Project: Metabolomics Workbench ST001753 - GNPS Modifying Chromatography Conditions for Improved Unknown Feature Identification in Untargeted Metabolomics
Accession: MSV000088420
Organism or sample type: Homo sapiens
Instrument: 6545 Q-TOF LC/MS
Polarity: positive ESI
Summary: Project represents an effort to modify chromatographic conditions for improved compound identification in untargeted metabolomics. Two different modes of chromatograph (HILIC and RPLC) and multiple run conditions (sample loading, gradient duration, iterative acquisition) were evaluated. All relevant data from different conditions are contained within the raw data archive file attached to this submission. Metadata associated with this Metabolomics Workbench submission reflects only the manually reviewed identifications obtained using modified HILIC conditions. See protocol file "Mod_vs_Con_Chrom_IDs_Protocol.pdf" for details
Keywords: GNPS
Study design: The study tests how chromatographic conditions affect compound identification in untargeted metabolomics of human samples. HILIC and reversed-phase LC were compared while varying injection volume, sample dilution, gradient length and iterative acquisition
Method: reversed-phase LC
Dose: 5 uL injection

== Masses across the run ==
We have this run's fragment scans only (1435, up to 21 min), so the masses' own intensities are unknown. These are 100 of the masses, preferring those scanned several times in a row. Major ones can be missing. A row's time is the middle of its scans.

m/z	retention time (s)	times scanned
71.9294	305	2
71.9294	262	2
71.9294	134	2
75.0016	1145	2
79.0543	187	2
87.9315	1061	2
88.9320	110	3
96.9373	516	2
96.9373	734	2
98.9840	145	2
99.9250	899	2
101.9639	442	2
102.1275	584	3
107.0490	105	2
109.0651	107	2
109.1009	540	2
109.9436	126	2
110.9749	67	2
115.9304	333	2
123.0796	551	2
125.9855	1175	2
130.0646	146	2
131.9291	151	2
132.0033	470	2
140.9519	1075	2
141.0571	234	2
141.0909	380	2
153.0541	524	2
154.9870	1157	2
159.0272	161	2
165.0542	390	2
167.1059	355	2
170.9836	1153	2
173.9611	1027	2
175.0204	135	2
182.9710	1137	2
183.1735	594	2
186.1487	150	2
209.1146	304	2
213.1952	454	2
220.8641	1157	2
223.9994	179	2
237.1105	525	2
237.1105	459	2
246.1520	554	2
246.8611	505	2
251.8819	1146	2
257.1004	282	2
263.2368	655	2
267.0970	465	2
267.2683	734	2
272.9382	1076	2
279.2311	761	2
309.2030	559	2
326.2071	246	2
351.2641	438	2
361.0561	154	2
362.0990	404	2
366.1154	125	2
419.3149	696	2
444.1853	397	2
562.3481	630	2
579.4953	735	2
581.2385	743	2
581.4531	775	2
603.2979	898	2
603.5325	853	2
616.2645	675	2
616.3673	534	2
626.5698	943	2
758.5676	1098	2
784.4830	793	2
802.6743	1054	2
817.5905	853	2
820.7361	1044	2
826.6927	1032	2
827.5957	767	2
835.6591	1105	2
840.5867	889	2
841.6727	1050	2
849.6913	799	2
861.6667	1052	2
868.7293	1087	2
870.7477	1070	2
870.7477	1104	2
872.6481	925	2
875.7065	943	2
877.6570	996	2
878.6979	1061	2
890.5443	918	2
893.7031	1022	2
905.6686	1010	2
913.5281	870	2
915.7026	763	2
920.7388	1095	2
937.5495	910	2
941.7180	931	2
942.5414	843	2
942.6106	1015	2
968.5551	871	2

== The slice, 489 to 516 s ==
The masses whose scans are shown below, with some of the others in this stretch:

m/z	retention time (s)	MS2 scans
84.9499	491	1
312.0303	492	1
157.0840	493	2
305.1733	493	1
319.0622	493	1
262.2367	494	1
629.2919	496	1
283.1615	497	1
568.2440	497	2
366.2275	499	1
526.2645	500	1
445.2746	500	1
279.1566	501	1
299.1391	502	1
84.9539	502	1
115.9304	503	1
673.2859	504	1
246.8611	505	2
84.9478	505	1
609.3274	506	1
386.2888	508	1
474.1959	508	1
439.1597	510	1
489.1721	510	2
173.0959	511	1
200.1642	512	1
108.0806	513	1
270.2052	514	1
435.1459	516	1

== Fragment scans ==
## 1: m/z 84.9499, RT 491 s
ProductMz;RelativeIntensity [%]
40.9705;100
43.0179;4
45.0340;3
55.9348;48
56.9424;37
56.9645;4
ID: Reads as inorganic or metal-containing ion.

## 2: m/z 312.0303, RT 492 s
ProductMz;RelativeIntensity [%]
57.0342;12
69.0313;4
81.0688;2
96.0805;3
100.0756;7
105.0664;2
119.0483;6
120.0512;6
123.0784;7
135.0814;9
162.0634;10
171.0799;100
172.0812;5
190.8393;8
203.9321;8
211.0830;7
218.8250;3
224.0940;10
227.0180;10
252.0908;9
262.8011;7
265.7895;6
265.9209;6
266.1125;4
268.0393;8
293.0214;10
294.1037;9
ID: Small ions: 57.0342 C3H5O+.

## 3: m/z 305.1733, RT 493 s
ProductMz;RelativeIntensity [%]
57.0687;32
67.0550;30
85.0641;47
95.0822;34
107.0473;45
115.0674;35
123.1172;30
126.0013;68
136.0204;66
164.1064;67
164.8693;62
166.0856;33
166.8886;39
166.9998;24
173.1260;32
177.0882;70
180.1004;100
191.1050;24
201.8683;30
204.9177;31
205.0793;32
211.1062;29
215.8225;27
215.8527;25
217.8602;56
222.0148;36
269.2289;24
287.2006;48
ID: Small ions: 123.1172 C9H15+, 67.0550 C5H7+, 57.0687 C4H9+.

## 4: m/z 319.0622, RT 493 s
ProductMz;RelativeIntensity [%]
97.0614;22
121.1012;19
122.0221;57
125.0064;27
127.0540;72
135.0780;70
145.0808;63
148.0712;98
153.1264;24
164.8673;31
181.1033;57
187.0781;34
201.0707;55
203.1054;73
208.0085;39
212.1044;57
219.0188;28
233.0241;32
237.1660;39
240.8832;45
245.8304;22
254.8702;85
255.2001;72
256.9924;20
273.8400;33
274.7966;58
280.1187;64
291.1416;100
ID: Small ions: 127.0540 C10H7+.

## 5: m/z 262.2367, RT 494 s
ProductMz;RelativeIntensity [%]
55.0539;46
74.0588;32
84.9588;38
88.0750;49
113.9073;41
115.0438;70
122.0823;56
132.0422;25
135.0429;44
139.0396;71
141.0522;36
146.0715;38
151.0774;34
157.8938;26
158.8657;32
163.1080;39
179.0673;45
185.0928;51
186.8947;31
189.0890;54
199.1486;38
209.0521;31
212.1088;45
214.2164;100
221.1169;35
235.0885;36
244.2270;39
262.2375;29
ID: Losses from the precursor: H2O to 244.2270. Small ions: 88.0750 C4H10NO+, 74.0588 C3H8NO+, 55.0539 C4H7+.

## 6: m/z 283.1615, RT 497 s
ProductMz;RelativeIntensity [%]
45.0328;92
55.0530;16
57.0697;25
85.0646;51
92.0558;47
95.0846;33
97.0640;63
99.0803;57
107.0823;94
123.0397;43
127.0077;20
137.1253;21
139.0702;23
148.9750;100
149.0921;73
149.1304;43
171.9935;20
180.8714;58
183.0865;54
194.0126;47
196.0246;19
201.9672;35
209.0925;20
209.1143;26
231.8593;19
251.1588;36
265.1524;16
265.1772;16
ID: Small ions: 57.0697 C4H9+, 55.0530 C4H7+, 45.0328 C2H5O+.

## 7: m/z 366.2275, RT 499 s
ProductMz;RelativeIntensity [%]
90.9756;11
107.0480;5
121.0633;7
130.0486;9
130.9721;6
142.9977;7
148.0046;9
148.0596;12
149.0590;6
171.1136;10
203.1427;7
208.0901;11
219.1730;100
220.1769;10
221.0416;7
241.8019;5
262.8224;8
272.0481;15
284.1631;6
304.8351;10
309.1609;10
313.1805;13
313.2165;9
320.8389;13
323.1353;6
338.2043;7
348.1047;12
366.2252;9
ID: Likely formula C20H31NO5 ([M+H]+, ion C20H32NO5+).
Peak formulas, by exact mass: m/z 107.0480 C7H7O+; m/z 130.0486 C5H8NO3+; m/z 142.9977 C5H3O5+; m/z 148.0596 C5H10NO4+; m/z 149.0590 C9H9O2+; m/z 203.1427 C14H19O+ (C6H13NO4 lost); m/z 219.1730 C15H23O+ (C5H9NO4 lost); m/z 284.1631 C18H22NO2+; m/z 313.1805 C20H25O3+ (2 H2O + NH3 lost); m/z 366.2252 C20H32NO5+ (precursor)

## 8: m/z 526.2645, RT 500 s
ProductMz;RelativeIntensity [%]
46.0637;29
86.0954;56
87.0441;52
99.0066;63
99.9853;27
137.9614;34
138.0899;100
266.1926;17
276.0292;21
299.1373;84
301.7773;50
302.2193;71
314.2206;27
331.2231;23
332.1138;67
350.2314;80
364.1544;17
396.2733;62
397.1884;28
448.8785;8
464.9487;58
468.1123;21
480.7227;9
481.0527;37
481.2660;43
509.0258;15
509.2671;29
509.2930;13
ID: Losses from the precursor: C6H8O6 to 350.2314. Small ions: 87.0441 C4H7O2+, 86.0954 C5H12N+.

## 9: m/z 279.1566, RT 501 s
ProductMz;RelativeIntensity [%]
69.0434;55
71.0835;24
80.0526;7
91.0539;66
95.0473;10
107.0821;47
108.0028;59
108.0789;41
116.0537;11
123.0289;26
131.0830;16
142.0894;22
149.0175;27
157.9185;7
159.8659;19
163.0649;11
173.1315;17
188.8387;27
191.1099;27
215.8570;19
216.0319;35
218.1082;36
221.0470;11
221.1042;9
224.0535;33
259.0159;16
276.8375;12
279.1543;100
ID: No confident match or formula.

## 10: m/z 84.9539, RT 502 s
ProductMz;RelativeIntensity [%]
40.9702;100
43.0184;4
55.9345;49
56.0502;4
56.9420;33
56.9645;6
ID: Reads as inorganic or metal-containing ion.

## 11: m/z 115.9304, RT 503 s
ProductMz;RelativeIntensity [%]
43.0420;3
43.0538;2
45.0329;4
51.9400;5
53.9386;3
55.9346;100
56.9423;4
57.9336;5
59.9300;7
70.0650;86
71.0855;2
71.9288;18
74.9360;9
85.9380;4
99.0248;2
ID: Reads as inorganic or metal-containing ion.

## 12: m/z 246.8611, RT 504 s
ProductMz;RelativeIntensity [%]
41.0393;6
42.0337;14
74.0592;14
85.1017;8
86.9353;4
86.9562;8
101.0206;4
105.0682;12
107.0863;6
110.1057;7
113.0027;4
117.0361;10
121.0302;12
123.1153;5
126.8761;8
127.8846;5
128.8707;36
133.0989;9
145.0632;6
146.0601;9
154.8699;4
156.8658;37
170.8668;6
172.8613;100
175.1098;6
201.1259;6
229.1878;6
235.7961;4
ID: Losses from the precursor: C2H2O3 to 172.8613. Small ions: 42.0337 C2H4N+, 41.0393 C3H5+.

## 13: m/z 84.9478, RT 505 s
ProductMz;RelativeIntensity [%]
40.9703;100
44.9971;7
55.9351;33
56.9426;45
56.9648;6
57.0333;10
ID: Reads as inorganic or metal-containing ion.

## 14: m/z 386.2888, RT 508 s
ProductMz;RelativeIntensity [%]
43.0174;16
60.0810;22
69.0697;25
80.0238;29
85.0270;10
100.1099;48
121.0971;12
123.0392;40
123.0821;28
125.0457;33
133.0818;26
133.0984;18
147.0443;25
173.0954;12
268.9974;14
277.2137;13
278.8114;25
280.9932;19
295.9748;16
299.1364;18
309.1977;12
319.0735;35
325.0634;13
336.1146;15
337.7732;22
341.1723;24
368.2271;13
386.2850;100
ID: Small ions: 69.0697 C5H9+, 60.0810 C3H10N+, 43.0174 C2H3O+.

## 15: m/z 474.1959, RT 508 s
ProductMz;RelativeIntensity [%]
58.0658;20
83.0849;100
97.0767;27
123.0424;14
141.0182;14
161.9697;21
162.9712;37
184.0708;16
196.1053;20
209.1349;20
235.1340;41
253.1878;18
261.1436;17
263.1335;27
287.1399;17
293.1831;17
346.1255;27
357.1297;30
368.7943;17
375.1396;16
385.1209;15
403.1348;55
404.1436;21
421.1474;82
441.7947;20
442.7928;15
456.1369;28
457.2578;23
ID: Small ions: 97.0767 C5H9N2+, 83.0849 C6H11+, 58.0658 C3H8N+.

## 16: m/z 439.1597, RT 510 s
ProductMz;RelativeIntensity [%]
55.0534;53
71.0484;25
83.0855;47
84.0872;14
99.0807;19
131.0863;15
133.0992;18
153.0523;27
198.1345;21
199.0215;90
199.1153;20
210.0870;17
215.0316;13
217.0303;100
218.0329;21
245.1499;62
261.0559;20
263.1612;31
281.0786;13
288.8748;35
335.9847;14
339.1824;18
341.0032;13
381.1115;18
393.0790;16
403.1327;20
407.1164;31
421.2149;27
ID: Small ions: 131.0863 C10H11+, 83.0855 C6H11+, 55.0534 C4H7+.

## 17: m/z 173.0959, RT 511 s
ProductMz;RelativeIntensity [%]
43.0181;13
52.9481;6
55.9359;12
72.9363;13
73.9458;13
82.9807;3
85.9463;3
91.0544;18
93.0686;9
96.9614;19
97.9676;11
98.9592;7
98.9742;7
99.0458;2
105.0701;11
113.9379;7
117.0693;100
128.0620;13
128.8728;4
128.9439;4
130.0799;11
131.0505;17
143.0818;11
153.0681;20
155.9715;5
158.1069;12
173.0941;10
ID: Ion formula C12H13O+; adduct and structure open.
Peak formulas, by exact mass: m/z 43.0181 C2H3O+ (C10H10 lost); m/z 91.0544 C7H7+ (C5H6O lost); m/z 93.0686 C7H9+ (C5H4O lost); m/z 105.0701 C8H9+ (C4H4O lost); m/z 117.0693 C9H9+ (C3H4O lost); m/z 128.0620 C10H8+•; m/z 173.0941 C12H13O+ (precursor)

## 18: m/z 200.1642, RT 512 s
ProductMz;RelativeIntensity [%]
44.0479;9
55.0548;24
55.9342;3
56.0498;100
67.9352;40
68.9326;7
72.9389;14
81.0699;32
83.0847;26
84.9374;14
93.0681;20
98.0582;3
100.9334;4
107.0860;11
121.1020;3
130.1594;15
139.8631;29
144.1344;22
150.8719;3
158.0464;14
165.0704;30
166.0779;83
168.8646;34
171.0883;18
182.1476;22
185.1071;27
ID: Likely formula C11H21NO2 ([M+H]+, ion C11H22NO2+). Some main peaks are unassigned, so the spectrum may be mixed.

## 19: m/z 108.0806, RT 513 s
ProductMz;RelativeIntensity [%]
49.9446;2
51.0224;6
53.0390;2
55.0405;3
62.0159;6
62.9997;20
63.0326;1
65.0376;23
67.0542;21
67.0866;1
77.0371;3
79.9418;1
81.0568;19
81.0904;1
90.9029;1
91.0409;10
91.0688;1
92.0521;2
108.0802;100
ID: Ion formula C7H10N+; adduct and structure open.
Peak formulas, by exact mass: m/z 51.0224 C4H3+ (C3H7N lost); m/z 53.0390 C4H5+ (C3H5N lost); m/z 65.0376 C5H5+ (C2H5N lost); m/z 67.0542 C5H7+ (C2H3N lost); m/z 108.0802 C7H10N+ (precursor)

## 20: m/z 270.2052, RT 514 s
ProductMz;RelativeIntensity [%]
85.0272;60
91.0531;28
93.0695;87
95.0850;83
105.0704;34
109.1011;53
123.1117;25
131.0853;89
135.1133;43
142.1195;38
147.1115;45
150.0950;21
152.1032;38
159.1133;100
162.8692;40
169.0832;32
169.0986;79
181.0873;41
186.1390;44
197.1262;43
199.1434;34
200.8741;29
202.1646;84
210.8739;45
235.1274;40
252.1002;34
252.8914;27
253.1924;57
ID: Small ions: 109.1011 C8H13+, 95.0850 C7H11+, 93.0695 C7H9+.

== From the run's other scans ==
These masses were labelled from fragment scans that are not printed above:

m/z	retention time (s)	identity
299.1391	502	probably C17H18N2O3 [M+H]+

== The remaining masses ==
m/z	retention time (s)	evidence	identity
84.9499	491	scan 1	probably an inorganic or metal-containing ion
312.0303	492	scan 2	unknown
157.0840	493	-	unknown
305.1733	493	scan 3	unknown
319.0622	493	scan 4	unknown
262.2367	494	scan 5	unknown
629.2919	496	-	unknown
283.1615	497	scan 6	unknown
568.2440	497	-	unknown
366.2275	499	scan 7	probably C20H31NO5 [M+H]+
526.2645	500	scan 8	unknown
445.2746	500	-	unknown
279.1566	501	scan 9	unknown
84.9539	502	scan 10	probably an inorganic or metal-containing ion
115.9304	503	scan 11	probably an inorganic or metal-containing ion
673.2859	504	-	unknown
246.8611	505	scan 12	unknown
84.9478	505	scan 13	probably an inorganic or metal-containing ion
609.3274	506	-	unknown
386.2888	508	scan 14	unknown
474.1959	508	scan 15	unknown
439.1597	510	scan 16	unknown
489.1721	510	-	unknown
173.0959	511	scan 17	C12H13O+
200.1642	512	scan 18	probably C11H21NO2 [M+H]+ (the spectrum may be mixed)
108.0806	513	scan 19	C7H10N+
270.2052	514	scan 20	unknown
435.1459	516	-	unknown